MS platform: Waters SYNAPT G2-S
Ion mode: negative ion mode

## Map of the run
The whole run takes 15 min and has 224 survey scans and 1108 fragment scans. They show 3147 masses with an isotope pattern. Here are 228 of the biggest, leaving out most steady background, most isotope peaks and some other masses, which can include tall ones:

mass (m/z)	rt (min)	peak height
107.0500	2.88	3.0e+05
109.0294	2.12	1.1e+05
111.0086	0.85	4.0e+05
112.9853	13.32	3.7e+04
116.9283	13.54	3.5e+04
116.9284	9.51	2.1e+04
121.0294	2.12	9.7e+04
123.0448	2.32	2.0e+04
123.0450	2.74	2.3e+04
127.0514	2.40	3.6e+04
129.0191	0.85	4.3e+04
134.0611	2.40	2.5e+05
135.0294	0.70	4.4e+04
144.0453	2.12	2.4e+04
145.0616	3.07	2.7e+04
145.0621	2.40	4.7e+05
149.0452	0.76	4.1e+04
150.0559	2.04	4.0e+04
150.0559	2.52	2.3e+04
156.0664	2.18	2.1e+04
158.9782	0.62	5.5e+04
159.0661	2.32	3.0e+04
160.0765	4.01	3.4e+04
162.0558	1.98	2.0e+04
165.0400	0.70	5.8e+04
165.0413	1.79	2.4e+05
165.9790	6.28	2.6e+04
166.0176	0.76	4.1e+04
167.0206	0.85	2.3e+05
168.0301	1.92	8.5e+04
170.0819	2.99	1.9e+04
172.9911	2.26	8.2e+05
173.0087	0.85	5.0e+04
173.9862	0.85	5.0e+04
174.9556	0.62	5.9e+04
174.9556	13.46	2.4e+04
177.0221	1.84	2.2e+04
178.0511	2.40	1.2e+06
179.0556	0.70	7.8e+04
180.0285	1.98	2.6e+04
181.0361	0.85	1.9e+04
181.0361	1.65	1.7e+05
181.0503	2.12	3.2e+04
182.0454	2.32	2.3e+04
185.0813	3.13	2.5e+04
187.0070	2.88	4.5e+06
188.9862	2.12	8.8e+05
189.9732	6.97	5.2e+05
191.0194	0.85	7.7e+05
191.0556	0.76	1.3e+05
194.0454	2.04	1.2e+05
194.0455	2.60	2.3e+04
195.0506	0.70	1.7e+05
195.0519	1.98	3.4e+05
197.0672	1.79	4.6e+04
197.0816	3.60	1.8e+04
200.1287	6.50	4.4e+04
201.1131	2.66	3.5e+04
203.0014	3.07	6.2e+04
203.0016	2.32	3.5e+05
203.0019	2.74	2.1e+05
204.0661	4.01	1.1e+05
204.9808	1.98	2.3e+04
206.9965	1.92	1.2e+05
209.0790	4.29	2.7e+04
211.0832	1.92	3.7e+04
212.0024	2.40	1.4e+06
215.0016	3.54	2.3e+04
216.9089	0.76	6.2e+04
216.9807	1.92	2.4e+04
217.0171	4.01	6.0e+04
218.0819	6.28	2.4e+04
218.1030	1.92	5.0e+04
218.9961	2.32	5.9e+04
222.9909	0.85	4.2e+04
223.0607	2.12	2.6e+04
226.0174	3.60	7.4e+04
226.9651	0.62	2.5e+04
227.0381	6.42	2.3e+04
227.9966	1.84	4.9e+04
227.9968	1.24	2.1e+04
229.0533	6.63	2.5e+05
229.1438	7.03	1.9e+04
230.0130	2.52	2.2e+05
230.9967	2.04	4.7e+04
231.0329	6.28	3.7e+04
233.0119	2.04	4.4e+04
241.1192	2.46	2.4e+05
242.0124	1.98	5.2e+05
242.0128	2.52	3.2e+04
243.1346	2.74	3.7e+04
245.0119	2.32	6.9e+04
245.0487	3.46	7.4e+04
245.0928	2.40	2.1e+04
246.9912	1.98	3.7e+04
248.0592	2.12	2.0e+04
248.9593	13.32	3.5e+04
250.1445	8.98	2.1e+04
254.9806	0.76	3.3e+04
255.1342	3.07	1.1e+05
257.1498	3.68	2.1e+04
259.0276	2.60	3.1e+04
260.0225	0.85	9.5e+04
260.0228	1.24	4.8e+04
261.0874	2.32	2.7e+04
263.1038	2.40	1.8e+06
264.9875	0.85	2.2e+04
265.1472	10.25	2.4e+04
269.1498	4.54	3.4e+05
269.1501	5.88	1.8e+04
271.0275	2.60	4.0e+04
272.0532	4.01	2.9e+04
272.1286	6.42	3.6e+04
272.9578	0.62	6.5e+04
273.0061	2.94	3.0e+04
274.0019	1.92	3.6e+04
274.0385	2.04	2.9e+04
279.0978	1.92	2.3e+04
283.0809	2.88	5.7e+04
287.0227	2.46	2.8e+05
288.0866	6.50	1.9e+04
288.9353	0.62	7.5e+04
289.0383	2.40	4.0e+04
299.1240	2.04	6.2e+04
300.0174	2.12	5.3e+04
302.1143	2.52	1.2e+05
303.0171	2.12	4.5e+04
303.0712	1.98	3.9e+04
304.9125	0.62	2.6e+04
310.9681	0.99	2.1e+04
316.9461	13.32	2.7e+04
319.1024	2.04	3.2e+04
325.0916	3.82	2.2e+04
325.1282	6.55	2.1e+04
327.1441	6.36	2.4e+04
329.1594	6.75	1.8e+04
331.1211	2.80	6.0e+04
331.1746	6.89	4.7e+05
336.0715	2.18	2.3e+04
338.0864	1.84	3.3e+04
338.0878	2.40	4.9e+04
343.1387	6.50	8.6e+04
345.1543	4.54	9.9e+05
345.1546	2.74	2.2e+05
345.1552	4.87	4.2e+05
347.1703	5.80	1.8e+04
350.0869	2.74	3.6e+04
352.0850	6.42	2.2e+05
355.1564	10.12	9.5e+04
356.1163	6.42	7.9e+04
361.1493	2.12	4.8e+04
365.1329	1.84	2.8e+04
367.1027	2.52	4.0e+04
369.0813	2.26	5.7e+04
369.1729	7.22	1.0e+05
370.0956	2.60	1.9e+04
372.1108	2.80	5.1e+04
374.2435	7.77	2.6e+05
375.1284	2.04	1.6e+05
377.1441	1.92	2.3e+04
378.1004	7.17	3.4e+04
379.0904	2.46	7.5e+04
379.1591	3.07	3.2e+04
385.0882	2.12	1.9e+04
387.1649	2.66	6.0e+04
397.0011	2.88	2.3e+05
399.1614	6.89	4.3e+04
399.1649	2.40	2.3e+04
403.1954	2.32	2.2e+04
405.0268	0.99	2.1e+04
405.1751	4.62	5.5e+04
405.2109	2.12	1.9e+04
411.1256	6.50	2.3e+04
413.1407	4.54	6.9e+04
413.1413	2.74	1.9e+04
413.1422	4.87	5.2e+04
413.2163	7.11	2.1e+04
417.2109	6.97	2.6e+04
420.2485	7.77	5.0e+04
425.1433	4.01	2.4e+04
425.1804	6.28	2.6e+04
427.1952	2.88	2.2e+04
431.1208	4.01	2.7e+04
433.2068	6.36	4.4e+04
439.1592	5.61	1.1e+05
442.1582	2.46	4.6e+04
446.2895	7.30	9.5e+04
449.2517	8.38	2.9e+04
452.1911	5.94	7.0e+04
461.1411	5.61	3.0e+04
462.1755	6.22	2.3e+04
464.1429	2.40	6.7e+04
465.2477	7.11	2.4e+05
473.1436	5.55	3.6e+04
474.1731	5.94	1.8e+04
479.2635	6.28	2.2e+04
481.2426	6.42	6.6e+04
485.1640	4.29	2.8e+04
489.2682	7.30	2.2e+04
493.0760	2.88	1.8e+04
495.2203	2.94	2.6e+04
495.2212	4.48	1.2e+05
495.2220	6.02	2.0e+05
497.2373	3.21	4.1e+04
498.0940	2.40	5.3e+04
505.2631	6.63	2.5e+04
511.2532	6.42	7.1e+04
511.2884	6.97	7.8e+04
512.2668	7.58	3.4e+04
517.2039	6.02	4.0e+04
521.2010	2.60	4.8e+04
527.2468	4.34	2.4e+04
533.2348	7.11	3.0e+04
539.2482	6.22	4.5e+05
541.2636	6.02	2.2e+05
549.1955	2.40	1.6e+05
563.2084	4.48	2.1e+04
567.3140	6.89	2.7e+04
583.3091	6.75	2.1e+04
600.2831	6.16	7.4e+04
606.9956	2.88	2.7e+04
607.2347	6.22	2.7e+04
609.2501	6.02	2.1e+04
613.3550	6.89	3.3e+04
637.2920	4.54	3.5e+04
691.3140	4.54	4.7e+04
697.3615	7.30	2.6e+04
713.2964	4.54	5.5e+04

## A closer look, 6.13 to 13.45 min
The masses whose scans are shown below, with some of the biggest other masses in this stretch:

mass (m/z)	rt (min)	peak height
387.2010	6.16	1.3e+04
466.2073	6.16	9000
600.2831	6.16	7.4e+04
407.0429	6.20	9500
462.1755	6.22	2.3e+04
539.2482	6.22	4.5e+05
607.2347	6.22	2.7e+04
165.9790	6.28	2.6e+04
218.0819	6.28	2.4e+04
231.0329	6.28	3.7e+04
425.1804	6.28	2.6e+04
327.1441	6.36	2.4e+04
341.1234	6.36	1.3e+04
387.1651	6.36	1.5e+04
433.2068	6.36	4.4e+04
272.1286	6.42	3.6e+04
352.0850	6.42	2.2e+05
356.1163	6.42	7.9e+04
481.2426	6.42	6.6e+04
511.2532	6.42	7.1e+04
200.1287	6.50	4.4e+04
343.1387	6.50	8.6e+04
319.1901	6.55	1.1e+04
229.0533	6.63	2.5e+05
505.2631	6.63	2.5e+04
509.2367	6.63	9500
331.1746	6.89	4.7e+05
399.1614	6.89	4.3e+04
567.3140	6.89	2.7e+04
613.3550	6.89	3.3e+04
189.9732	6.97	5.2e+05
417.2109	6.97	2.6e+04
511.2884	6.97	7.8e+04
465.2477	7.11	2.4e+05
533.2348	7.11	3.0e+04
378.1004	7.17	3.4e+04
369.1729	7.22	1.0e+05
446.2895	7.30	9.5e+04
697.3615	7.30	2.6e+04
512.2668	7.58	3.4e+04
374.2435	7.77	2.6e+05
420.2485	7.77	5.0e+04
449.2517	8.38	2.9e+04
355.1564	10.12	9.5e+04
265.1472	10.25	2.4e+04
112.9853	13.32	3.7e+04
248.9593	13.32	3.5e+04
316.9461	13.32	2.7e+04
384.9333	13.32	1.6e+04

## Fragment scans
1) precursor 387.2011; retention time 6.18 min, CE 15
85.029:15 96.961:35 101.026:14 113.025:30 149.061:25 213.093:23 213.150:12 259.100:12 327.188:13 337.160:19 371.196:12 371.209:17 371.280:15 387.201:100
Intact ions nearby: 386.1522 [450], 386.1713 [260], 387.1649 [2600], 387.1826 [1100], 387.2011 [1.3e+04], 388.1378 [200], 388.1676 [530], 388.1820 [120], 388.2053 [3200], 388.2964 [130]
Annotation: Best ion formula, uncertain: C19H31O8-. A better scan would help confirm this.

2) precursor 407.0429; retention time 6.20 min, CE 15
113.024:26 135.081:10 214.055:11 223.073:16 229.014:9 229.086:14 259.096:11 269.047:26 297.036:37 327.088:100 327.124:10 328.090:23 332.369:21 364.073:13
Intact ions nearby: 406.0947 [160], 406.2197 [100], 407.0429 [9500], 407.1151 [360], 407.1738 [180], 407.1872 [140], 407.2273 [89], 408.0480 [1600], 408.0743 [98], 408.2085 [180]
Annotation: Best ion formula, uncertain: C18H15O9S-. Estimated probability 0.58.
Assigned peaks: 113.024 C5H5O3-; 229.086 C14H13O3-; 259.096 C15H15O4-; 327.088 C18H15O6- loss of SO3

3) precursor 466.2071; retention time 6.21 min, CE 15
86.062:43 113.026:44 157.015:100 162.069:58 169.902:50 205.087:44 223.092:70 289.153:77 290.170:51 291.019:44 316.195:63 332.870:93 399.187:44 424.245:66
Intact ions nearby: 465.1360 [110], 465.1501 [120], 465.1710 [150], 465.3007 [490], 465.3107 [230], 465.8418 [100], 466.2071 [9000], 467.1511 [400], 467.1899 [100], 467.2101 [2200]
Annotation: The ion is C23H32NO9-. A better scan would help confirm this.

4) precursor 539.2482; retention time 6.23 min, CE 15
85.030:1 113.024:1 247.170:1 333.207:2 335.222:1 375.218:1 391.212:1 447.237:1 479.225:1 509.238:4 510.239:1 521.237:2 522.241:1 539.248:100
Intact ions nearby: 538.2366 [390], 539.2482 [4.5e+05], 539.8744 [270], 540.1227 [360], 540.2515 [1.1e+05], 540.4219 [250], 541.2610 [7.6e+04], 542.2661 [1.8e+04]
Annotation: Candidate ion formulas, none certain: C22H39N2O13- 0.16. Neutral losses: H2O to 521.237, CH2O to 509.238, C2H4O2 to 479.225.

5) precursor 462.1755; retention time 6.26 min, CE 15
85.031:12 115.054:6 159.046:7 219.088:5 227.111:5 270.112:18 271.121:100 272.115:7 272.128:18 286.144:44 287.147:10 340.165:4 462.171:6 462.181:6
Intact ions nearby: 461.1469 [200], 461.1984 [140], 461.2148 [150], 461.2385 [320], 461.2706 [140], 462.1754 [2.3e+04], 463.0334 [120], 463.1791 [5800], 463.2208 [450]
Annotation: Best ion formula, uncertain: C23H28NO9-. Estimated probability 0.59.
Assigned peaks: 159.046 C10H7O2-; 219.088 C9H15O6-; 270.112 C16H16NO3-; 272.115 C12H18NO6-; 272.128 C16H18NO3-; 286.144 C17H20NO3-; 462.181 C23H28NO9- (precursor)

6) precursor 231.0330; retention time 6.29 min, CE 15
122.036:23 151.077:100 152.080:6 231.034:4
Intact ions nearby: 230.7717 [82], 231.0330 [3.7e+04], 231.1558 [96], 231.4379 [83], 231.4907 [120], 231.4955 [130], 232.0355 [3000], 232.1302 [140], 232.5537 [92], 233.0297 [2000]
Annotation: Best ion formula, uncertain: C9H11O5S-. This ion alone may not settle the call. Estimated probability 0.79.
Assigned peaks: 151.077 C9H11O2- loss of SO3; 231.034 C9H11O5S- (precursor)

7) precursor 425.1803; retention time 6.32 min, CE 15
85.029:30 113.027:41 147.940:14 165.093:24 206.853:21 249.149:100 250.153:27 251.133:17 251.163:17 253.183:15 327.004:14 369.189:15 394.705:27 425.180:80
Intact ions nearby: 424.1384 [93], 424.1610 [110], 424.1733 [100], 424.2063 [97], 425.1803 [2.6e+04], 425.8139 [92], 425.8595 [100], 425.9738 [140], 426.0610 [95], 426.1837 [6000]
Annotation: Best ion formula, uncertain: C21H29O9-. A better scan would help confirm this.

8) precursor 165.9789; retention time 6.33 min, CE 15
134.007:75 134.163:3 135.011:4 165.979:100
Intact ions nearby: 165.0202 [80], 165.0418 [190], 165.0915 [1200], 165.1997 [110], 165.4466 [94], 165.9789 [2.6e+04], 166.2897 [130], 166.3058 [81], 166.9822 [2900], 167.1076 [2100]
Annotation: [M-H]- of C7H5NS2; probably 2-Mercaptobenzothiazole, Sc1nc2ccccc2s1 or a near isomer. Estimated probability 0.75. Likely class: Benzothiazoles.
Assigned peaks: 134.007 C7H4NS- loss of S; 165.979 C7H4NS2- (precursor)
Chance of each structure for C7H5NS2 [M-H]-: 2-Mercaptobenzothiazole, Sc1nc2ccccc2s1 (43%); 1,2-benzodithiol-3-imine, N=c1ssc2ccccc12 (6%); none of these (51%)

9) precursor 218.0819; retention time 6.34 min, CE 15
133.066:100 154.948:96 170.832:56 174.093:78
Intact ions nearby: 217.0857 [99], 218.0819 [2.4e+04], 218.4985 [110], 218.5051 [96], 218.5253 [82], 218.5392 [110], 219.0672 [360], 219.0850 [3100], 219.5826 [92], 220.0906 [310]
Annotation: Likely formula C12H13NO3 ([M-H]-, ion C12H12NO3-). Estimated probability 0.78.
Assigned peaks: 133.066 C9H9O- loss of C3H3NO2; 174.093 C11H12NO- loss of CO2

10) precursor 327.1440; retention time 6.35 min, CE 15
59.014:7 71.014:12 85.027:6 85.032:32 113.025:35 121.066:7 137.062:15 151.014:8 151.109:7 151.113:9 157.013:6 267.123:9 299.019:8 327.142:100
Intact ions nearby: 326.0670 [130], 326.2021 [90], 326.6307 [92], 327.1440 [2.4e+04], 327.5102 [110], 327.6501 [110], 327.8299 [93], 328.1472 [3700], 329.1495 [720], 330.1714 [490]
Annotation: Best ion formula, uncertain: C16H23O7-. Estimated probability 0.82.
Assigned peaks: 59.014 C2H3O2-; 71.014 C3H3O2-; 113.025 C5H5O3-; 121.066 C8H9O-; 137.062 C8H9O2-; 151.113 C10H15O-; 267.123 C14H19O5- loss of C2H4O2; 327.142 C16H23O7- (precursor)

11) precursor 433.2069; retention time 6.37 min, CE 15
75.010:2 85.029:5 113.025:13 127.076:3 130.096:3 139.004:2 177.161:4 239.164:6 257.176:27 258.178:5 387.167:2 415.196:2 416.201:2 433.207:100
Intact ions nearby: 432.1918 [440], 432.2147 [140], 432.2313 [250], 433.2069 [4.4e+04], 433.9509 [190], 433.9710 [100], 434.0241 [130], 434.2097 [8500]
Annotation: Best ion formula, uncertain: C20H33O10-. Estimated probability 0.81.
Assigned peaks: 75.010 C2H3O3-; 85.029 C4H5O2-; 113.025 C5H5O3-; 127.076 C7H11O2-; 239.164 C14H23O3-; 257.176 C14H25O4-; 387.167 C18H27O9- loss of C2H6O; 415.196 C20H31O9- loss of H2O; 433.207 C20H33O10- (precursor)

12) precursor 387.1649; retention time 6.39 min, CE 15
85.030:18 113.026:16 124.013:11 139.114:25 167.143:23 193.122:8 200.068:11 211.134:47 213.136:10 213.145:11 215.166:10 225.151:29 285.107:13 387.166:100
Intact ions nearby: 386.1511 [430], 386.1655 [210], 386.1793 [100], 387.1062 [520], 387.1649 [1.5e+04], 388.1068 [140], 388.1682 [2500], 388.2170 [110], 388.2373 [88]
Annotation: Best ion formula, uncertain: C18H27O9-. Estimated probability 0.60.
Assigned peaks: 85.030 C4H5O2-; 139.114 C9H15O-; 167.143 C11H19O-; 193.122 C12H17O2-; 211.134 C12H19O3-; 215.166 C12H23O3-; 225.151 C13H21O3-; 387.166 C18H27O9- (precursor)

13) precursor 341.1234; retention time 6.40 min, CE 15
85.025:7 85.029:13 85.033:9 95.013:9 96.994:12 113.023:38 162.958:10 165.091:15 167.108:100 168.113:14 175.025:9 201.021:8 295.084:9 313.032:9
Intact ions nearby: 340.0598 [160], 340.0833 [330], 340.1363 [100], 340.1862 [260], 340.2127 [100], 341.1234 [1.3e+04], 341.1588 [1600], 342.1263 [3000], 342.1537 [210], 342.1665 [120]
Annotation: Best ion formula, uncertain: C16H21O8-. Estimated probability 0.81.
Assigned peaks: 85.029 C4H5O2-; 95.013 C5H3O2-; 96.994 C4HO3-; 113.023 C5H5O3-; 165.091 C10H13O2-; 167.108 C10H15O2-; 175.025 C6H7O6-; 295.084 C14H15O7- loss of C2H6O

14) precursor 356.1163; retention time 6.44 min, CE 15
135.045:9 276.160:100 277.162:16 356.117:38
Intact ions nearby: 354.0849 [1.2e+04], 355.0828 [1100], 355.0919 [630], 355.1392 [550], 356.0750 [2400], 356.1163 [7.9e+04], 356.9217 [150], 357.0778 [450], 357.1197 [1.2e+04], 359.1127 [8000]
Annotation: Likely formula C16H23NO6S ([M-H]-, ion C16H22NO6S-). Estimated probability 0.82.
Assigned peaks: 135.045 C8H7O2-; 276.160 C16H22NO3- loss of SO3; 356.117 C16H22NO6S- (precursor)
Chance of each structure for C16H23NO6S [M-H]-: Desmethyltetrahydropiperine sulfate, O=C(CCCCc1ccc(O)c(OS(=O)(=O)O)c1)N1CCCCC1 (46%); none of these (54%)

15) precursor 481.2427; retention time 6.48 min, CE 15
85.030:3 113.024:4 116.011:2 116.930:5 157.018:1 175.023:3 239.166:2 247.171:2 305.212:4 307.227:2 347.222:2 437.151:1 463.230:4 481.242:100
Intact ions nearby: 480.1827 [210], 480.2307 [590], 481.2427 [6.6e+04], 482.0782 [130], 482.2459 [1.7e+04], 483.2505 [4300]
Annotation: Best ion formula, uncertain: C25H37O9-. Estimated probability 0.67.
Assigned peaks: 85.030 C4H5O2-; 113.024 C5H5O3-; 239.166 C14H23O3-; 247.171 C16H23O2-; 305.212 C19H29O3-; 307.227 C19H31O3-; 347.222 C21H31O4-; 463.230 C25H35O8- loss of H2O; 481.242 C25H37O9- (precursor)

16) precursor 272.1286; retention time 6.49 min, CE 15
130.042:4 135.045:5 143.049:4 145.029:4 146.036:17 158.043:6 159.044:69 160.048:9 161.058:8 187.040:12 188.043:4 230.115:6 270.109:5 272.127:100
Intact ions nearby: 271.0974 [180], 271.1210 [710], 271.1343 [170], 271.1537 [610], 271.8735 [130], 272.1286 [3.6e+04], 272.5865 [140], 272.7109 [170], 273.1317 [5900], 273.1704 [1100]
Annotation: Best ion formula, uncertain: C16H18NO3-. A better scan would help confirm this.

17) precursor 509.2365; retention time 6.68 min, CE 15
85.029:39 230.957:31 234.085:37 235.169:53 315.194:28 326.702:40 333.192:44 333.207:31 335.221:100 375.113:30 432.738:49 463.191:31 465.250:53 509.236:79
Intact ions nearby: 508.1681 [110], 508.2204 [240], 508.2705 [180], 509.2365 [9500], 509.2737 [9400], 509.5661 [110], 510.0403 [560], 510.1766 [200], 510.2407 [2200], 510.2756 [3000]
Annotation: Neutral losses: CO2 to 465.250, C6H8O6 to 333.207. The spectrum may be mixed.

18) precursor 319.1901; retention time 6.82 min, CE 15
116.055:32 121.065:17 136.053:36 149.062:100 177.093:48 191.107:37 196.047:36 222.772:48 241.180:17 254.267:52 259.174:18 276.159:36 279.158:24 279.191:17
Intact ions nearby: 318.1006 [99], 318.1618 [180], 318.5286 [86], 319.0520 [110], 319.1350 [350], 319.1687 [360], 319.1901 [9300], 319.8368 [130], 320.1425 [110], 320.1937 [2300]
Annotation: Best ion formula, uncertain: C19H27O4-. Much of the strong signal is not assigned to this ion.

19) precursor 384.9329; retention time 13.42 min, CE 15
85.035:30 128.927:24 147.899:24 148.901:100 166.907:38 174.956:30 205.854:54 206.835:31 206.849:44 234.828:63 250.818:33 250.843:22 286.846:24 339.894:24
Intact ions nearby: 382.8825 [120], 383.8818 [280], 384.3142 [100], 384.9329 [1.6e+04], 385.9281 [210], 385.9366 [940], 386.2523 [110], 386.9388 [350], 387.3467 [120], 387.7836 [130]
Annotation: Likely inorganic or metal-containing ion. A better scan would help confirm this. Estimated probability 0.75.

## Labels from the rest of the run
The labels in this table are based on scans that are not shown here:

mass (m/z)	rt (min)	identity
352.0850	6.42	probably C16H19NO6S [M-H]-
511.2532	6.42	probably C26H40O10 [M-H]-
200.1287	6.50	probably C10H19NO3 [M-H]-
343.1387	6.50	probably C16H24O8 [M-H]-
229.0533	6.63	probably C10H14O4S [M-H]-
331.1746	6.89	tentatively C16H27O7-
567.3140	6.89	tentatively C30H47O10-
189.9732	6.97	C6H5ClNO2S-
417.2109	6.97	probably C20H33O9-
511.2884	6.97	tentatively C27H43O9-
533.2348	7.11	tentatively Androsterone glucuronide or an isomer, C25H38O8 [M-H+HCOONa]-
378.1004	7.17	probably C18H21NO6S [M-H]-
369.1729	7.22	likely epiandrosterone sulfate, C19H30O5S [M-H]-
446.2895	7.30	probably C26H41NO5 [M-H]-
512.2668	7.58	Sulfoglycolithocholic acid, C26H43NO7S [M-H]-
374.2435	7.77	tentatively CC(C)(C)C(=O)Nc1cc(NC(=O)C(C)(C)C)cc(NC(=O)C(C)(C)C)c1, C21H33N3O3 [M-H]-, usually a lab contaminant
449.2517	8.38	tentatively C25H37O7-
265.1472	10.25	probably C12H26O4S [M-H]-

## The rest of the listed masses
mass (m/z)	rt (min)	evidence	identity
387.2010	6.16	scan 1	tentatively C19H31O8-
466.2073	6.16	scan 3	probably C23H32NO9-
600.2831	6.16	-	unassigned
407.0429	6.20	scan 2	tentatively C18H15O9S-
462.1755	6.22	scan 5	tentatively C23H28NO9-
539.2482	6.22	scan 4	unassigned
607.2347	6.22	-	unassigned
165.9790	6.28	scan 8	likely 2-Mercaptobenzothiazole or an isomer, C7H5NS2 [M-H]-, usually a lab contaminant
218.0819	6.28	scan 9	probably C12H13NO3 [M-H]-
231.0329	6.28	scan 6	tentatively C9H11O5S-
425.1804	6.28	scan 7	tentatively C21H29O9-
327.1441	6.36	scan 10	tentatively C16H23O7-
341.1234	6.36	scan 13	tentatively C16H21O8-
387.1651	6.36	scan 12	tentatively C18H27O9-
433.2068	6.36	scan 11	tentatively C20H33O10-
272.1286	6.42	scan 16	tentatively C16H18NO3-
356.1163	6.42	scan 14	probably C16H23NO6S [M-H]-
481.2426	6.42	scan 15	tentatively C25H37O9-
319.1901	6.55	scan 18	tentatively C19H27O4- (the spectrum may be mixed)
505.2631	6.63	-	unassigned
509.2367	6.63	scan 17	unassigned
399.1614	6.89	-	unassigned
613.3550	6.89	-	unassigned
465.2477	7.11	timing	probably [M-H]- of the molecule that gives 533.2348 (tentatively Androsterone glucuronide or an isomer)
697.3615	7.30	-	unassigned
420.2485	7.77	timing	probably [M+HCOO]- of the molecule that gives 374.2435 (C21H33N3O3), usually a lab contaminant
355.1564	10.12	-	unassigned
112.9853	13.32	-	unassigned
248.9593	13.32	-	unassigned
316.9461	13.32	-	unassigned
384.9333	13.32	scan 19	probably an inorganic or metal-containing ion

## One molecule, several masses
- At 7.11 min, 2 masses probably come from one molecule, tentatively Androsterone glucuronide or an isomer (C25H38O8): 533.2348 [M-H+HCOONa]- and 465.2477 [M-H]-.
- At 7.77 min, 2 masses probably come from one molecule, tentatively CC(C)(C)C(=O)Nc1cc(NC(=O)C(C)(C)C)cc(NC(=O)C(C)(C)C)c1 (C21H33N3O3), usually a lab contaminant: 374.2435 [M-H]- and 420.2485 [M+HCOO]-.